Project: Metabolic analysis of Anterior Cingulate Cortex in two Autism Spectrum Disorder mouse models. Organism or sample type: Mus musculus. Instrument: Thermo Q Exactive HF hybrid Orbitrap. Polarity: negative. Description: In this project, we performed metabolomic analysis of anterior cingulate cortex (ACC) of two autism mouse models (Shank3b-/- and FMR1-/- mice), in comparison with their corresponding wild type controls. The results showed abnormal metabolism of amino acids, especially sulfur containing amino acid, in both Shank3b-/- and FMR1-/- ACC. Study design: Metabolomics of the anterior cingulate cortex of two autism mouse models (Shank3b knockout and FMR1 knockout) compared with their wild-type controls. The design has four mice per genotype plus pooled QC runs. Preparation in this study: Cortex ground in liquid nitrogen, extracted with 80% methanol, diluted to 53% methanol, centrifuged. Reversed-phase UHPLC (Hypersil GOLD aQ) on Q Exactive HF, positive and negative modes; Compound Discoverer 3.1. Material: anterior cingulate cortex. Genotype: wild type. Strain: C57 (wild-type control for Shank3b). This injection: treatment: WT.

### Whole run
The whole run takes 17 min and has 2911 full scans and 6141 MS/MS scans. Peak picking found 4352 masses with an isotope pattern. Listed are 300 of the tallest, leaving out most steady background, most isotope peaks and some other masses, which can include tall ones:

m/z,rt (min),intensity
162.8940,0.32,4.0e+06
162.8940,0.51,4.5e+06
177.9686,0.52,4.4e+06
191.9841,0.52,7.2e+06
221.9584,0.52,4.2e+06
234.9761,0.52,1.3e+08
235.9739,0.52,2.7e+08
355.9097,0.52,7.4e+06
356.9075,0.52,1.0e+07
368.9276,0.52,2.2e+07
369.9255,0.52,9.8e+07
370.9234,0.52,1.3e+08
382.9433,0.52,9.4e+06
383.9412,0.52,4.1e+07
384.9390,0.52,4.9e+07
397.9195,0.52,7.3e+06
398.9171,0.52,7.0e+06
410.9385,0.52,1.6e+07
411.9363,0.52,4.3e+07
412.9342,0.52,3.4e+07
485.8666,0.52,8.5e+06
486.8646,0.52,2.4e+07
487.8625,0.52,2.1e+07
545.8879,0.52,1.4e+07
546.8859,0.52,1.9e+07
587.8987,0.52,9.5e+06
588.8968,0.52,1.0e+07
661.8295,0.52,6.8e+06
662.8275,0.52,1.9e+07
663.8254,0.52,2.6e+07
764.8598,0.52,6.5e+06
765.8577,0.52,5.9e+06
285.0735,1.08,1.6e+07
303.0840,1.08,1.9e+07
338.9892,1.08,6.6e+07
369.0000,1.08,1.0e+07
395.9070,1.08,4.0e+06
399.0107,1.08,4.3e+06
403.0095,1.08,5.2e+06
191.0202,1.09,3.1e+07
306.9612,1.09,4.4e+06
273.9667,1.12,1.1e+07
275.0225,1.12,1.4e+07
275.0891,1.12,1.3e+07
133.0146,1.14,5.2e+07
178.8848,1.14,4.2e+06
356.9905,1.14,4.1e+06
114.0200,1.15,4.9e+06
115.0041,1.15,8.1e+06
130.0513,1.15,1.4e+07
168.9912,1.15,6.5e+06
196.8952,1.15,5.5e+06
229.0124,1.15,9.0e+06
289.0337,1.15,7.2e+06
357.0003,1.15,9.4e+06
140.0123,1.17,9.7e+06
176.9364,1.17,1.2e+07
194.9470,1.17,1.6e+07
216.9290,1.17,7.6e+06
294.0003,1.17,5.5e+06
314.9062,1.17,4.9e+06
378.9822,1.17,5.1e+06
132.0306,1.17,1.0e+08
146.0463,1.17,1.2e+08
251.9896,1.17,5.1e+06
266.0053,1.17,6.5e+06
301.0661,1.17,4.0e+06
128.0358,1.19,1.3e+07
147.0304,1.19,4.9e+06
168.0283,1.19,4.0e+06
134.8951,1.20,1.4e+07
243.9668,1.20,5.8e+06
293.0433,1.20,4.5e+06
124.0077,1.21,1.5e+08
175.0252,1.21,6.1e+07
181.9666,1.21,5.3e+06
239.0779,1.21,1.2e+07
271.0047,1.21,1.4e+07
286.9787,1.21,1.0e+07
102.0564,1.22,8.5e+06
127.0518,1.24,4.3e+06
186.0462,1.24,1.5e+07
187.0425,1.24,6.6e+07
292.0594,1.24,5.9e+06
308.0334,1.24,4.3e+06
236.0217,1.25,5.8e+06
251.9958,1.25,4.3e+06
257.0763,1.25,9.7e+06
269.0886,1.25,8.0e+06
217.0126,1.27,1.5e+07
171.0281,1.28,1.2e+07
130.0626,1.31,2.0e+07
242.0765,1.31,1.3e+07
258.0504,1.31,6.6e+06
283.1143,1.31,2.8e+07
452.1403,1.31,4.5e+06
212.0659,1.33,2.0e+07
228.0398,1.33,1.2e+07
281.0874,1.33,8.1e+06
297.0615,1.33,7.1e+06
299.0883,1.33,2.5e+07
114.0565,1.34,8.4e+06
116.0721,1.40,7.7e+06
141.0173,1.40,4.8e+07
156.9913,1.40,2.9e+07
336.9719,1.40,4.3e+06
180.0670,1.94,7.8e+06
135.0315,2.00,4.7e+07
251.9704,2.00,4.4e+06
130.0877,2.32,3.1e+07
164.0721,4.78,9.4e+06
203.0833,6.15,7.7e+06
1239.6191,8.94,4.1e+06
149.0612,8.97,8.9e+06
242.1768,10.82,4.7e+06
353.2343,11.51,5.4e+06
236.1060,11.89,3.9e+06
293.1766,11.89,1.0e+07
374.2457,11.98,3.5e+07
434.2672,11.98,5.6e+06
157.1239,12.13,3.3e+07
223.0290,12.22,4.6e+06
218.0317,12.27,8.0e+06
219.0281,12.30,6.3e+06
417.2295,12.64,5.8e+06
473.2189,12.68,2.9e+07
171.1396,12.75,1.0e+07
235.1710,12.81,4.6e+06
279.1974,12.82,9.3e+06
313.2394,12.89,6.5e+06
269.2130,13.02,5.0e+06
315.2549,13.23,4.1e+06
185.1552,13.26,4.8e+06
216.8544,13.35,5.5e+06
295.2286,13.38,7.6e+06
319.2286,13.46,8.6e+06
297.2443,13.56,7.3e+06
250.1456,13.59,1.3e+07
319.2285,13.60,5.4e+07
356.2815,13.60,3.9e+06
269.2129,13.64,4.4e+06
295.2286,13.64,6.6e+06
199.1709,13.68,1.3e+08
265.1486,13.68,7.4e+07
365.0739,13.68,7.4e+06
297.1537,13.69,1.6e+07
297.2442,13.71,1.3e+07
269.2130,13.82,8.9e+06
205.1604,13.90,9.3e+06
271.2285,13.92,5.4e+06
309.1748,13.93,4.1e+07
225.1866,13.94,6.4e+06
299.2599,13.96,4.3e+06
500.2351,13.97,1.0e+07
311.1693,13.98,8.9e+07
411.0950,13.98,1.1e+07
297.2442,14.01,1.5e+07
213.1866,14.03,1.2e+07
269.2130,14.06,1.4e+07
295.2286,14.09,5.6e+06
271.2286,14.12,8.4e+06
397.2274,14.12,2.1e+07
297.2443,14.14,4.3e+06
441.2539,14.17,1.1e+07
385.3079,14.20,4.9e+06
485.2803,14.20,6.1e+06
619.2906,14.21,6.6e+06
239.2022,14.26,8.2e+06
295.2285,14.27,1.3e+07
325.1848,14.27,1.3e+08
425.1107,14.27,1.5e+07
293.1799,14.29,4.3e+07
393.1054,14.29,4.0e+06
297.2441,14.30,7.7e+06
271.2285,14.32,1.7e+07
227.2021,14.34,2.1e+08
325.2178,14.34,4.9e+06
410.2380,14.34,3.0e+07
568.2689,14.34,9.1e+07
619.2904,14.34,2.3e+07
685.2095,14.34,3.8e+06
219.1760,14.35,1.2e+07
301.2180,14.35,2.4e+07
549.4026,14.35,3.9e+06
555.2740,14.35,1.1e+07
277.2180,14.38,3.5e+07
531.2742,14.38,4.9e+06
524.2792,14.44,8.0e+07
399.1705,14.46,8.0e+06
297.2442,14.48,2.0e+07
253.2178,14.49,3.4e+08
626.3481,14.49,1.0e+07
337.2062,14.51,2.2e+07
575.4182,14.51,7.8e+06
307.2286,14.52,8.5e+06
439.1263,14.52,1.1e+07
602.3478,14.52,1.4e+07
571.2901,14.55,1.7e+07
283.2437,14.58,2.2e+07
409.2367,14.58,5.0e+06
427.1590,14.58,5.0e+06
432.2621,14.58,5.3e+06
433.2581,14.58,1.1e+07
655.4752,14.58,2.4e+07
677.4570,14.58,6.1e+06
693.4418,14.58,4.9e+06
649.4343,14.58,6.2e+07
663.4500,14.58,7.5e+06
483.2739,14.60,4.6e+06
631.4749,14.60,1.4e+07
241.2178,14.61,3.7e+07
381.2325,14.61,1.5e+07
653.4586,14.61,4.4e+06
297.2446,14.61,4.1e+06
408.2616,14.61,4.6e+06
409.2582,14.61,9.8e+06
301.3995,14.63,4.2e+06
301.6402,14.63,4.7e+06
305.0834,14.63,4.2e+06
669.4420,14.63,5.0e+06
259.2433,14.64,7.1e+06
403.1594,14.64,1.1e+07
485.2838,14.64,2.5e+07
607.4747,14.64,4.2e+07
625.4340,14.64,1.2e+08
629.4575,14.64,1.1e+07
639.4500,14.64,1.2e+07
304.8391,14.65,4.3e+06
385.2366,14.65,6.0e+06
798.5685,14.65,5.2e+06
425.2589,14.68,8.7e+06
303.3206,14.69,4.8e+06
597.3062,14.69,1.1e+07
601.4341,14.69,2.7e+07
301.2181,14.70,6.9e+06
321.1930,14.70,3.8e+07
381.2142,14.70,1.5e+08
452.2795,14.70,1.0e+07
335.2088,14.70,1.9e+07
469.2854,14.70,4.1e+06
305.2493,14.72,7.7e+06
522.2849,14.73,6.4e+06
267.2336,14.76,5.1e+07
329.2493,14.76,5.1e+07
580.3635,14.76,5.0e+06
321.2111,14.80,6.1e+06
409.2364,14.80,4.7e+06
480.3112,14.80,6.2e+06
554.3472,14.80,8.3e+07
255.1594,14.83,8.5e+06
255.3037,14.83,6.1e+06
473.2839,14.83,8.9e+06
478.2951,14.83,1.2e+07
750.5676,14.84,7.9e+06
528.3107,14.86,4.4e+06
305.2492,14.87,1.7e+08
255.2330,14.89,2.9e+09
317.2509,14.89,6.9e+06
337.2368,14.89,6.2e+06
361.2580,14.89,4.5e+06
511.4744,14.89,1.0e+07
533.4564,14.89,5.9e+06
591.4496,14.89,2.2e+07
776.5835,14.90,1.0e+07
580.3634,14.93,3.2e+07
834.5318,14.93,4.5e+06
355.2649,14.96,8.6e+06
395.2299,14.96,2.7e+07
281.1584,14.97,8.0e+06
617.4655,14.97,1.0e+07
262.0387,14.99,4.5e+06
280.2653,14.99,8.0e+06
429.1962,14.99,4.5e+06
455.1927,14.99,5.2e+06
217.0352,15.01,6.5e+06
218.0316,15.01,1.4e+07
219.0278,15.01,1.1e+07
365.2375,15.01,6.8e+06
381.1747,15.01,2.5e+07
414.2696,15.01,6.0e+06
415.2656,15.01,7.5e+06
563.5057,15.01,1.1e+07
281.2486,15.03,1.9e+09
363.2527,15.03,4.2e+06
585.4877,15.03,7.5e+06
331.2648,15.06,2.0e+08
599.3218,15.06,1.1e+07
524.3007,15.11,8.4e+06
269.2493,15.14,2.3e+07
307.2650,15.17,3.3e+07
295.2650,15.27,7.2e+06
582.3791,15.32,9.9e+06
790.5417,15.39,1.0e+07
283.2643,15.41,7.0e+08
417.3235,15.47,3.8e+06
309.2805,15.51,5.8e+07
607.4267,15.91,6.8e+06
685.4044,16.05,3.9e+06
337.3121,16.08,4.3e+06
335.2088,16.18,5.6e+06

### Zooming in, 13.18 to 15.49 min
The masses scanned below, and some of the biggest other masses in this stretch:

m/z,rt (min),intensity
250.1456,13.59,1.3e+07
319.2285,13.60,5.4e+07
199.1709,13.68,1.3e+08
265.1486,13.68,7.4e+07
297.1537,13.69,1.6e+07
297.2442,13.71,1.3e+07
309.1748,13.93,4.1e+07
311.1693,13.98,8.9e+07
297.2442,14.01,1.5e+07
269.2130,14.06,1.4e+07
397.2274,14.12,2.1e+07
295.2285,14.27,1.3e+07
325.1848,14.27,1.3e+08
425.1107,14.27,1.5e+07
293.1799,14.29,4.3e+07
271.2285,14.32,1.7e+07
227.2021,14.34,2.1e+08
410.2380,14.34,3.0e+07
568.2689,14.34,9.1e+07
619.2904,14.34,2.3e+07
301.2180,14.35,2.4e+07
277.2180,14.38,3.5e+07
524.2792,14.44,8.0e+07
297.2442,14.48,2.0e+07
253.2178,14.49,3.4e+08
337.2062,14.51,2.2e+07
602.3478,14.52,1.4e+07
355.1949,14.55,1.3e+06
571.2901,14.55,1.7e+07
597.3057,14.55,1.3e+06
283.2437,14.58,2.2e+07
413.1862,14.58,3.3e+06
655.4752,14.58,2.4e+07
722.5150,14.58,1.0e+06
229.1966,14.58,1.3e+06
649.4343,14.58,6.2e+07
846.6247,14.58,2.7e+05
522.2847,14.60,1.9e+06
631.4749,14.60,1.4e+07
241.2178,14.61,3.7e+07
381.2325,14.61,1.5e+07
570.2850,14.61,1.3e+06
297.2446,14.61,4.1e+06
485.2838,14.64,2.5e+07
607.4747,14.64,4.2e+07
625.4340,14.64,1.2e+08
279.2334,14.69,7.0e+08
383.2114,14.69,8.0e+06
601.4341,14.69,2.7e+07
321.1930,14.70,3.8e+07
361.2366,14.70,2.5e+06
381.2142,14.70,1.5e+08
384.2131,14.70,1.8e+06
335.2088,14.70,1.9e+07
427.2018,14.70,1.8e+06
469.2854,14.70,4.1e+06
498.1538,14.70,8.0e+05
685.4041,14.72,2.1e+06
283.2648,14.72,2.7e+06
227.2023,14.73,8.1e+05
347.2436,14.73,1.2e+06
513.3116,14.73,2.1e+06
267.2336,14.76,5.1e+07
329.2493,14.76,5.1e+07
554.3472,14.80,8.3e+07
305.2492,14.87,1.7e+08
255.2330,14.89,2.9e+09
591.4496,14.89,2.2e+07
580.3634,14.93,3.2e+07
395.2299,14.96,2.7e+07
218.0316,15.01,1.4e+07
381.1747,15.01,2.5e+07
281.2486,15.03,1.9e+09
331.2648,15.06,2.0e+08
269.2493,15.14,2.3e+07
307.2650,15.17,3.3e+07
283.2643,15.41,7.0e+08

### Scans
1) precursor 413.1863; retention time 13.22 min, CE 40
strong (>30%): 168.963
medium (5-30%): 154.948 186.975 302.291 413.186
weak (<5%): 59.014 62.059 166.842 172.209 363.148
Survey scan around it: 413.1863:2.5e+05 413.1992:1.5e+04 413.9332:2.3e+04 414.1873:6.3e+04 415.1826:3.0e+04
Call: Formula candidates: C17H33O9S- 0.13.

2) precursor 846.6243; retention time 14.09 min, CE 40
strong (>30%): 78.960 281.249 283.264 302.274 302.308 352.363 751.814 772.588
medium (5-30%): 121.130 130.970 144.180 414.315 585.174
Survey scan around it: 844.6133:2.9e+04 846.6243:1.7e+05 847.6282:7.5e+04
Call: Fragments are those of a phosphatidylcholine. Mass fits PC 18:0_18:1, C44H86NO8P, as [M+CH3COO]-.
Peak formulas, by exact mass:
  m/z 78.960 O3P-
  m/z 281.249 C18H33O2-
  m/z 283.264 C18H35O2-
  m/z 302.308 C18H40NO2-
  m/z 414.315 C23H45NO3P-
  m/z 772.588 C43H83NO8P- (C3H6O2 lost)

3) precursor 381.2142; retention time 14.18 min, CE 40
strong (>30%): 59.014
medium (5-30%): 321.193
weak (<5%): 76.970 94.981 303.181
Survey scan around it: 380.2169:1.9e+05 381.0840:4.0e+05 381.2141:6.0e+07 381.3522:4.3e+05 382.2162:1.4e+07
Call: Level 4: C17H33O9-.
Peak formulas, by exact mass:
  m/z 59.014 C2H3O2-
  m/z 321.193 C15H29O7- (C2H4O2 lost)

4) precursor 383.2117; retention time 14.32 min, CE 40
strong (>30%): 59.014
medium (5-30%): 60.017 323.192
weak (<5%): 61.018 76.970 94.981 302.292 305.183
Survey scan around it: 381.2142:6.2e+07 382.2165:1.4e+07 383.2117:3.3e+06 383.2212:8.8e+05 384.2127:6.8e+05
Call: The ion is best explained as C17H35O7S-.
Peak formulas, by exact mass:
  m/z 59.014 C2H3O2-
  m/z 323.192 C15H31O5S- (C2H4O2 lost)

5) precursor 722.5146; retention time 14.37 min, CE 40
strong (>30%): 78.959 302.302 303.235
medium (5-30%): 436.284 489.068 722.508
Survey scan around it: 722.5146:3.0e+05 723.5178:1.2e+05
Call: C41H73NO7P-; most likely C41H74NO7P as [M-H]-. No structure assigned. Estimated probability 0.94.
Peak formulas, by exact mass:
  m/z 78.959 O3P-
  m/z 303.235 C20H31O2-
  m/z 436.284 C21H43NO6P-
  m/z 722.508 C41H73NO7P- precursor

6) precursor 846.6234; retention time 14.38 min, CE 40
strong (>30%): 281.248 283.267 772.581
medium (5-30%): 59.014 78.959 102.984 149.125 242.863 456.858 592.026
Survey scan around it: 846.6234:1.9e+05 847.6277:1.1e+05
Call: Composition C46H89NO10P-; not identified further. This scan alone may not settle the call.

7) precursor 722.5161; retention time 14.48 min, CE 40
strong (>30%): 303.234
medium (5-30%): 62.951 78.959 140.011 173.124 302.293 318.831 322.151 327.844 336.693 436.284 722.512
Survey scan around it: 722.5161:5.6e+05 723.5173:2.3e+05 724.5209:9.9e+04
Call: C41H73NO7P-; most likely C41H74NO7P as [M-H]-. No structure assigned. Estimated probability 0.95. Likely class: Glycerophospholipids.
Peak formulas, by exact mass:
  m/z 78.959 O3P-
  m/z 140.011 C2H7NO4P-
  m/z 303.234 C20H31O2-
  m/z 436.284 C21H43NO6P-
  m/z 722.512 C41H73NO7P- precursor

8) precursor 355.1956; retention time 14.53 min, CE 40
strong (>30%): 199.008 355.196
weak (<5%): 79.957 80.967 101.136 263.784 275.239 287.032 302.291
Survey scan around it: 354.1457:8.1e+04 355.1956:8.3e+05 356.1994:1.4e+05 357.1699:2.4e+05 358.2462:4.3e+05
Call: C19H31O4S-; most likely C19H32O4S as [M-H]-. No structure assigned. Estimated probability 0.91.
Peak formulas, by exact mass:
  m/z 199.008 C8H7O4S-
  m/z 275.239 C19H31O- (SO3 lost)
  m/z 355.196 C19H31O4S- precursor

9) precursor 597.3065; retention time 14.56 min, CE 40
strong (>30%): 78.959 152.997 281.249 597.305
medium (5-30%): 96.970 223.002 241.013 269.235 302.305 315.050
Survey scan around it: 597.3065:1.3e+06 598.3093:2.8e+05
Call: LPI 18:1, C27H51O12P, [M-H]-; lysophosphatidylinositol by its class-specific fragments.
Peak formulas, by exact mass:
  m/z 78.959 O3P-
  m/z 96.970 H2O4P-
  m/z 152.997 C3H6O5P-
  m/z 223.002 C6H8O7P-
  m/z 241.013 C6H10O8P-
  m/z 281.249 C18H33O2-
  m/z 315.050 C9H16O10P-
  m/z 597.305 C27H50O12P- precursor

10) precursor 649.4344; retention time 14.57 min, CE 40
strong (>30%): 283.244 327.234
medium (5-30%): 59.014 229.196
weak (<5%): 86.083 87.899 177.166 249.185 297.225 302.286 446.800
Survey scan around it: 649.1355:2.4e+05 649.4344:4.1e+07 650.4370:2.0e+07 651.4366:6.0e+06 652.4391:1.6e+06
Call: Formula candidates: C38H57N4O5- 0.10.

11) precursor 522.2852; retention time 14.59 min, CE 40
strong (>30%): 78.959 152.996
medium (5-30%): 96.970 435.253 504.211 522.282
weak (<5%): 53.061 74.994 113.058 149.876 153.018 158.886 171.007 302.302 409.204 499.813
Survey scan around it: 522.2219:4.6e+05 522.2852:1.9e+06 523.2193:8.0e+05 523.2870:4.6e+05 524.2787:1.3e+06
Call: Composition C24H45NO9P-; not identified further. Estimated probability 1.00.
Peak formulas, by exact mass:
  m/z 78.959 O3P-
  m/z 96.970 H2O4P-
  m/z 152.996 C3H6O5P-
  m/z 435.253 C21H40O7P- (C3H5NO2 lost)
  m/z 522.282 C24H45NO9P- precursor

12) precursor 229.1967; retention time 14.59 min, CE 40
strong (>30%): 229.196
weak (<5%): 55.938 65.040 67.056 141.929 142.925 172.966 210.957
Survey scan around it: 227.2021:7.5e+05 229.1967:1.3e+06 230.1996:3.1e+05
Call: Ion formula probably C17H25-. Another ion of the same compound would help confirm this.

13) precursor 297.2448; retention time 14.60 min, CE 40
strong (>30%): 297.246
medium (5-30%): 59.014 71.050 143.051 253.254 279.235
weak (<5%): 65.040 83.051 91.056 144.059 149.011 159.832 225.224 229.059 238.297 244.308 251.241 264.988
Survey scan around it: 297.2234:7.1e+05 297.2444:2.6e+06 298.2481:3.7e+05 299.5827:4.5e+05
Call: Composition C18H33O3-; not identified further. Estimated probability 1.00.
Peak formulas, by exact mass:
  m/z 59.014 C2H3O2-
  m/z 65.040 C5H5-
  m/z 71.050 C4H7O-
  m/z 83.051 C5H7O-
  m/z 91.056 C7H7-
  m/z 253.254 C17H33O- (CO2 lost)
  m/z 297.246 C18H33O3- precursor

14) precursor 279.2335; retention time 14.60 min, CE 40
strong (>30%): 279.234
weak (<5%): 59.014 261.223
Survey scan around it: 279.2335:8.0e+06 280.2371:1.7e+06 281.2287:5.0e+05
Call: Composition C18H31O2-; not identified further. Estimated probability 1.00. Likely class: Fatty Acyls. Possibly formed in the source.
Peak formulas, by exact mass:
  m/z 59.014 C2H3O2-
  m/z 261.223 C18H29O- (H2O lost)
  m/z 279.234 C18H31O2- precursor

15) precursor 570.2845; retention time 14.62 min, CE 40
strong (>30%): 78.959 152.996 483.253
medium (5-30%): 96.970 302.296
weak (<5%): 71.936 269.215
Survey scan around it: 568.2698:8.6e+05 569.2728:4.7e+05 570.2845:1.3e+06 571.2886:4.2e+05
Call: Ion formula probably C28H45NO9P-. Estimated probability 0.82. Likely class: Glycerophospholipids.
Peak formulas, by exact mass:
  m/z 78.959 O3P-
  m/z 96.970 H2O4P-
  m/z 152.996 C3H6O5P-
  m/z 483.253 C25H40O7P- (C3H5NO2 lost)

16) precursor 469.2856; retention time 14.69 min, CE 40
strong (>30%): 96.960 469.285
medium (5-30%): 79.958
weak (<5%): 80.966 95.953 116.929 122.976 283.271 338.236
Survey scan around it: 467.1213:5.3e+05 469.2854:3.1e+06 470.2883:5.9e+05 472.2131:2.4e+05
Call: Tentatively CCCCCCCCCCCCCCOCCOCCOCCOCCOS(=O)(=O)O or a related isomer (C22H46O8S, [M-H]-). Estimated probability 0.51.
Peak formulas, by exact mass:
  m/z 96.960 HO4S-
  m/z 122.976 C2H3O4S-
  m/z 469.285 C22H45O8S- precursor

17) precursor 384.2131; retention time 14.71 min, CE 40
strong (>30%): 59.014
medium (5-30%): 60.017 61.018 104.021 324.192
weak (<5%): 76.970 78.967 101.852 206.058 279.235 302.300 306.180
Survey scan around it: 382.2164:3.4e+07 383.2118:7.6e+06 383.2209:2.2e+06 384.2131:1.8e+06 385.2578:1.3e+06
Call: Mass differences fit C2H4O2 to 324.192.

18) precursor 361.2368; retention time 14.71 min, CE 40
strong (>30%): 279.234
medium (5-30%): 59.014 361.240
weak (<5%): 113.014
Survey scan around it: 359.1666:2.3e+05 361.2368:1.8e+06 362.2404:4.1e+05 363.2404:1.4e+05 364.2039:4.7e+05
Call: Ion formula probably C20H34NaO4-. Another ion of the same compound would help confirm this. Estimated probability 0.65.
Peak formulas, by exact mass:
  m/z 59.014 C2H3O2-
  m/z 279.234 C18H31O2- (C2H3NaO2 lost)
  m/z 361.240 C20H34NaO4- precursor

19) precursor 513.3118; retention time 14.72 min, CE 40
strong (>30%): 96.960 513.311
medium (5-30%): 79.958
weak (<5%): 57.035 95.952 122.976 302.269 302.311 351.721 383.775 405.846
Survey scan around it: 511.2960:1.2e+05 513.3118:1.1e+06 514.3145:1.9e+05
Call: Tentatively CCCCCCCCCCCCCCOCCOCCOCCOCCOCCOS(=O)(=O)O or a related isomer (C24H50O9S, [M-H]-). Estimated probability 0.51.
Possible structures for C24H50O9S [M-H]- (probability):
  CCCCCCCCCCCCCCOCCOCCOCCOCCOCCOS(=O)(=O)O: 26%
  CCCCCCCCCCCCOCC(C)OCC(C)OCCOCCOCCOS(=O)(=O)O (in silico): 4%
  something else: 70%
Peak formulas, by exact mass:
  m/z 57.035 C3H5O-
  m/z 96.960 HO4S-
  m/z 122.976 C2H3O4S-
  m/z 513.311 C24H49O9S- precursor

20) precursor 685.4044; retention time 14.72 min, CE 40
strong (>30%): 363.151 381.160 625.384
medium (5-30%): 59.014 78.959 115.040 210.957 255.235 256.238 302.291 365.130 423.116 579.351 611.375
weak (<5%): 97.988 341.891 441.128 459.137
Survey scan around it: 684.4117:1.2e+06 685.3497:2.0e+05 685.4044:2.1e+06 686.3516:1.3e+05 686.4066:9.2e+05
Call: Mass differences fit C2H4O2 to 625.384.

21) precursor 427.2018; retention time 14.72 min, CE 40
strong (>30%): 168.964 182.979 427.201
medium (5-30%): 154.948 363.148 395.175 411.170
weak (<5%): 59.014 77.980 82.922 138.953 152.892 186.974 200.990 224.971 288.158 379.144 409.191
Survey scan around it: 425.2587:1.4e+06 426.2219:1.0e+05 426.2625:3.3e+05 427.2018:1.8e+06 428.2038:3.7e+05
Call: Formula candidates: C18H35O9S- 0.36. Mass differences fit CH4O to 395.175.

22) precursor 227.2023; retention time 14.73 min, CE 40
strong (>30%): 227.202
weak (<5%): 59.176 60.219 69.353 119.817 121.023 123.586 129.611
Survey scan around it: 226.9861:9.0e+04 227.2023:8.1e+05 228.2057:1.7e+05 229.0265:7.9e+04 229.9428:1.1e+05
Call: Ion formula probably C14H27O2-. This scan alone may not settle the call.

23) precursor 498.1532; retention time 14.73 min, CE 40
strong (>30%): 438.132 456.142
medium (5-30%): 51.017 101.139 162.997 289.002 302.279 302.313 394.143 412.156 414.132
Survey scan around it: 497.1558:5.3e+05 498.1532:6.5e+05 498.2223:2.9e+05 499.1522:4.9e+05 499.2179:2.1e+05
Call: Mass differences fit C2H2O to 456.142, C2H4O2 to 438.132.

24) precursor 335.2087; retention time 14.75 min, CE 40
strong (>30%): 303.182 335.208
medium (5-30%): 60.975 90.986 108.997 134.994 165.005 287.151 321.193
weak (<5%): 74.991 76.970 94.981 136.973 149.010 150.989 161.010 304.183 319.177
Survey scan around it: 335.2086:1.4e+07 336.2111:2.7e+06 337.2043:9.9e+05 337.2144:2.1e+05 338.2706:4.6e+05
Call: Ion formula probably C16H31O7-. Another ion of the same compound would help confirm this. Estimated probability 0.76.
Peak formulas, by exact mass:
  m/z 134.994 C3H3O6-
  m/z 149.010 C4H5O6-
  m/z 165.005 C4H5O7-
  m/z 287.151 C14H23O6-
  m/z 303.182 C15H27O6- (CH4O lost)
  m/z 319.177 C15H27O7- (CH4 lost)
  m/z 321.193 C15H29O7- (CH2 lost)
  m/z 335.208 C16H31O7- precursor

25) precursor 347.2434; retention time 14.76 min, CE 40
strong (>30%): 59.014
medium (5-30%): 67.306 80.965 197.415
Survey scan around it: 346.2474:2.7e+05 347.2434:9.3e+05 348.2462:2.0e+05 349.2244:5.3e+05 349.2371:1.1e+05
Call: Ion formula probably C18H35O6-. This scan alone may not settle the call. Estimated probability 0.70.
Peak formulas, by exact mass:
  m/z 59.014 C2H3O2-

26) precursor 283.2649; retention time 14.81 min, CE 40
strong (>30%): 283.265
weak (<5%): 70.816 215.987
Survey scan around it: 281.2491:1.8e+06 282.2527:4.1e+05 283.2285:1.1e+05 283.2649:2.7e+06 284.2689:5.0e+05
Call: Ion formula probably C18H35O2-. This scan alone may not settle the call.

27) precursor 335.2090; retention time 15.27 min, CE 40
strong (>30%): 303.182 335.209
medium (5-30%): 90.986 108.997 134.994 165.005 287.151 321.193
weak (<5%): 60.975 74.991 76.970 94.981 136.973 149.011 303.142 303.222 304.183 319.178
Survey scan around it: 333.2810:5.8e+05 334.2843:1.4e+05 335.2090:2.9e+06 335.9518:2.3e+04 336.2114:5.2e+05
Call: Ion formula probably C16H31O7-. Another ion of the same compound would help confirm this. Estimated probability 0.68.
Peak formulas, by exact mass:
  m/z 134.994 C3H3O6-
  m/z 165.005 C4H5O7-
  m/z 287.151 C14H23O6-
  m/z 303.182 C15H27O6- (CH4O lost)
  m/z 319.178 C15H27O7- (CH4 lost)
  m/z 321.193 C15H29O7- (CH2 lost)
  m/z 335.209 C16H31O7- precursor

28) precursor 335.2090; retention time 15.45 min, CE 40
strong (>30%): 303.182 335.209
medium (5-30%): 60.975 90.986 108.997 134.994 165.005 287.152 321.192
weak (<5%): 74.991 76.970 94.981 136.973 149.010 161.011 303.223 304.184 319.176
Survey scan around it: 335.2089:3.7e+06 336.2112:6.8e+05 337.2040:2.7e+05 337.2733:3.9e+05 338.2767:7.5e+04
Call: Formula candidates: C16H31O7- 0.84. The first would be C16H32O7 as [M-H]-. Under C16H31O7-: assigned product ions: 321.192 C15H29O7-, 303.182 C15H27O6-, 287.152 C14H23O6-, 165.005 C4H5O7-, 149.010 C4H5O6-, 134.994 C3H3O6-. Mass differences fit CH4O to 303.182.

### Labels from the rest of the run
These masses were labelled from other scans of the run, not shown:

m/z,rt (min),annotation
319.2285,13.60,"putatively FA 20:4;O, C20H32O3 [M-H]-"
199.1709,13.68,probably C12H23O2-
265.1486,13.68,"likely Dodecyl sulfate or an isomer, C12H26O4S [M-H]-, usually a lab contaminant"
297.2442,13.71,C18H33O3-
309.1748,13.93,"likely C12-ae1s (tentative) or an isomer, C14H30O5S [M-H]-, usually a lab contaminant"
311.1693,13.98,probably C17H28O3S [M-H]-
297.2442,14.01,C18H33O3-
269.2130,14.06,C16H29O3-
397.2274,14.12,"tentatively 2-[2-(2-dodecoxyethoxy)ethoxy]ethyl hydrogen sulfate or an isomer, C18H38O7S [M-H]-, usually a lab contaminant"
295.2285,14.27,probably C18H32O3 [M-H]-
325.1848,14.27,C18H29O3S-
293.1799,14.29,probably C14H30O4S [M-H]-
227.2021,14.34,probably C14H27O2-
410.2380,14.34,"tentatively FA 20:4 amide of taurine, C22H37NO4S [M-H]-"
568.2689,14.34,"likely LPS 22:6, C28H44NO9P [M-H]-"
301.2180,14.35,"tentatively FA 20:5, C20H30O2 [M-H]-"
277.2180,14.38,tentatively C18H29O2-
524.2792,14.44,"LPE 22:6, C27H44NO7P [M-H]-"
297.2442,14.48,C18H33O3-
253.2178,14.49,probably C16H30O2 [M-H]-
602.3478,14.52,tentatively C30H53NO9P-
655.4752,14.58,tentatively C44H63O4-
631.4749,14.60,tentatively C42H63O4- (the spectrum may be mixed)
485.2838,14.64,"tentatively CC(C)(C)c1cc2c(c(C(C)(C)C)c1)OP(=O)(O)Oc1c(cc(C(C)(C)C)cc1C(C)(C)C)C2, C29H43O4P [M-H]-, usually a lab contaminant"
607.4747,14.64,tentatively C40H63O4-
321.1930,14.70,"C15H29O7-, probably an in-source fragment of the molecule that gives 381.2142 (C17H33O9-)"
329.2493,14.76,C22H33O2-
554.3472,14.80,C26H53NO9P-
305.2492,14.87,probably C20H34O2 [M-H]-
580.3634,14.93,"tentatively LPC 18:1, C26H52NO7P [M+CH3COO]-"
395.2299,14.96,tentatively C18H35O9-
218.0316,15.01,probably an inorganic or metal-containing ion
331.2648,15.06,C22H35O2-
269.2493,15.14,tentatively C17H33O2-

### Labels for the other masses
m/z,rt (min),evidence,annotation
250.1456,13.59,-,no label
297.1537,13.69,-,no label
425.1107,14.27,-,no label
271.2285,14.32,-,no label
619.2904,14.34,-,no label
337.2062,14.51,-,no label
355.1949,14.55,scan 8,probably C19H32O4S [M-H]-
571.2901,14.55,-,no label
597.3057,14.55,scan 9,"LPI 18:1, C27H51O12P [M-H]-"
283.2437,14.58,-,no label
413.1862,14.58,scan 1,no label
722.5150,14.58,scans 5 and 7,probably C41H74NO7P [M-H]-
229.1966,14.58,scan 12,tentatively C17H25-
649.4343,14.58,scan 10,no label
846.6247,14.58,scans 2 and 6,"PC 18:0_18:1, C44H86NO8P [M+CH3COO]-"
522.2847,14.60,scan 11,C24H45NO9P-
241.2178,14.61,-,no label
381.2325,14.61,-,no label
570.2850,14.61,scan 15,tentatively C28H45NO9P-
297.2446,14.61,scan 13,C18H33O3-
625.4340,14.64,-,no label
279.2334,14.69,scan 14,C18H31O2-
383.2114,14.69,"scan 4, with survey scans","probably an isotope peak of 381.2142, and not the ion that its scan alone suggests"
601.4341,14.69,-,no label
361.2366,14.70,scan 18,tentatively C20H34NaO4-
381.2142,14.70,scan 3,C17H33O9-
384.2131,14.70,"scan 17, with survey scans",probably an isotope peak of 381.2142
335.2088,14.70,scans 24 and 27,tentatively C16H31O7-
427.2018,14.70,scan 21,no label
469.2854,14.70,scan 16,"tentatively CCCCCCCCCCCCCCOCCOCCOCCOCCOS(=O)(=O)O or an isomer, C22H46O8S [M-H]-, usually a lab contaminant"
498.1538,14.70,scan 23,no label
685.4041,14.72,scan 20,no label
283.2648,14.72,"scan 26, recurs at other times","tentatively C18H35O2- (perhaps background, or a peak's tail)"
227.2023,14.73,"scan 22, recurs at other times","tentatively C14H27O2- (perhaps background, or a peak's tail)"
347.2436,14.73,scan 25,tentatively C18H35O6-
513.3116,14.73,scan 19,"tentatively CCCCCCCCCCCCCCOCCOCCOCCOCCOCCOS(=O)(=O)O or an isomer, C24H50O9S [M-H]-, usually a lab contaminant"
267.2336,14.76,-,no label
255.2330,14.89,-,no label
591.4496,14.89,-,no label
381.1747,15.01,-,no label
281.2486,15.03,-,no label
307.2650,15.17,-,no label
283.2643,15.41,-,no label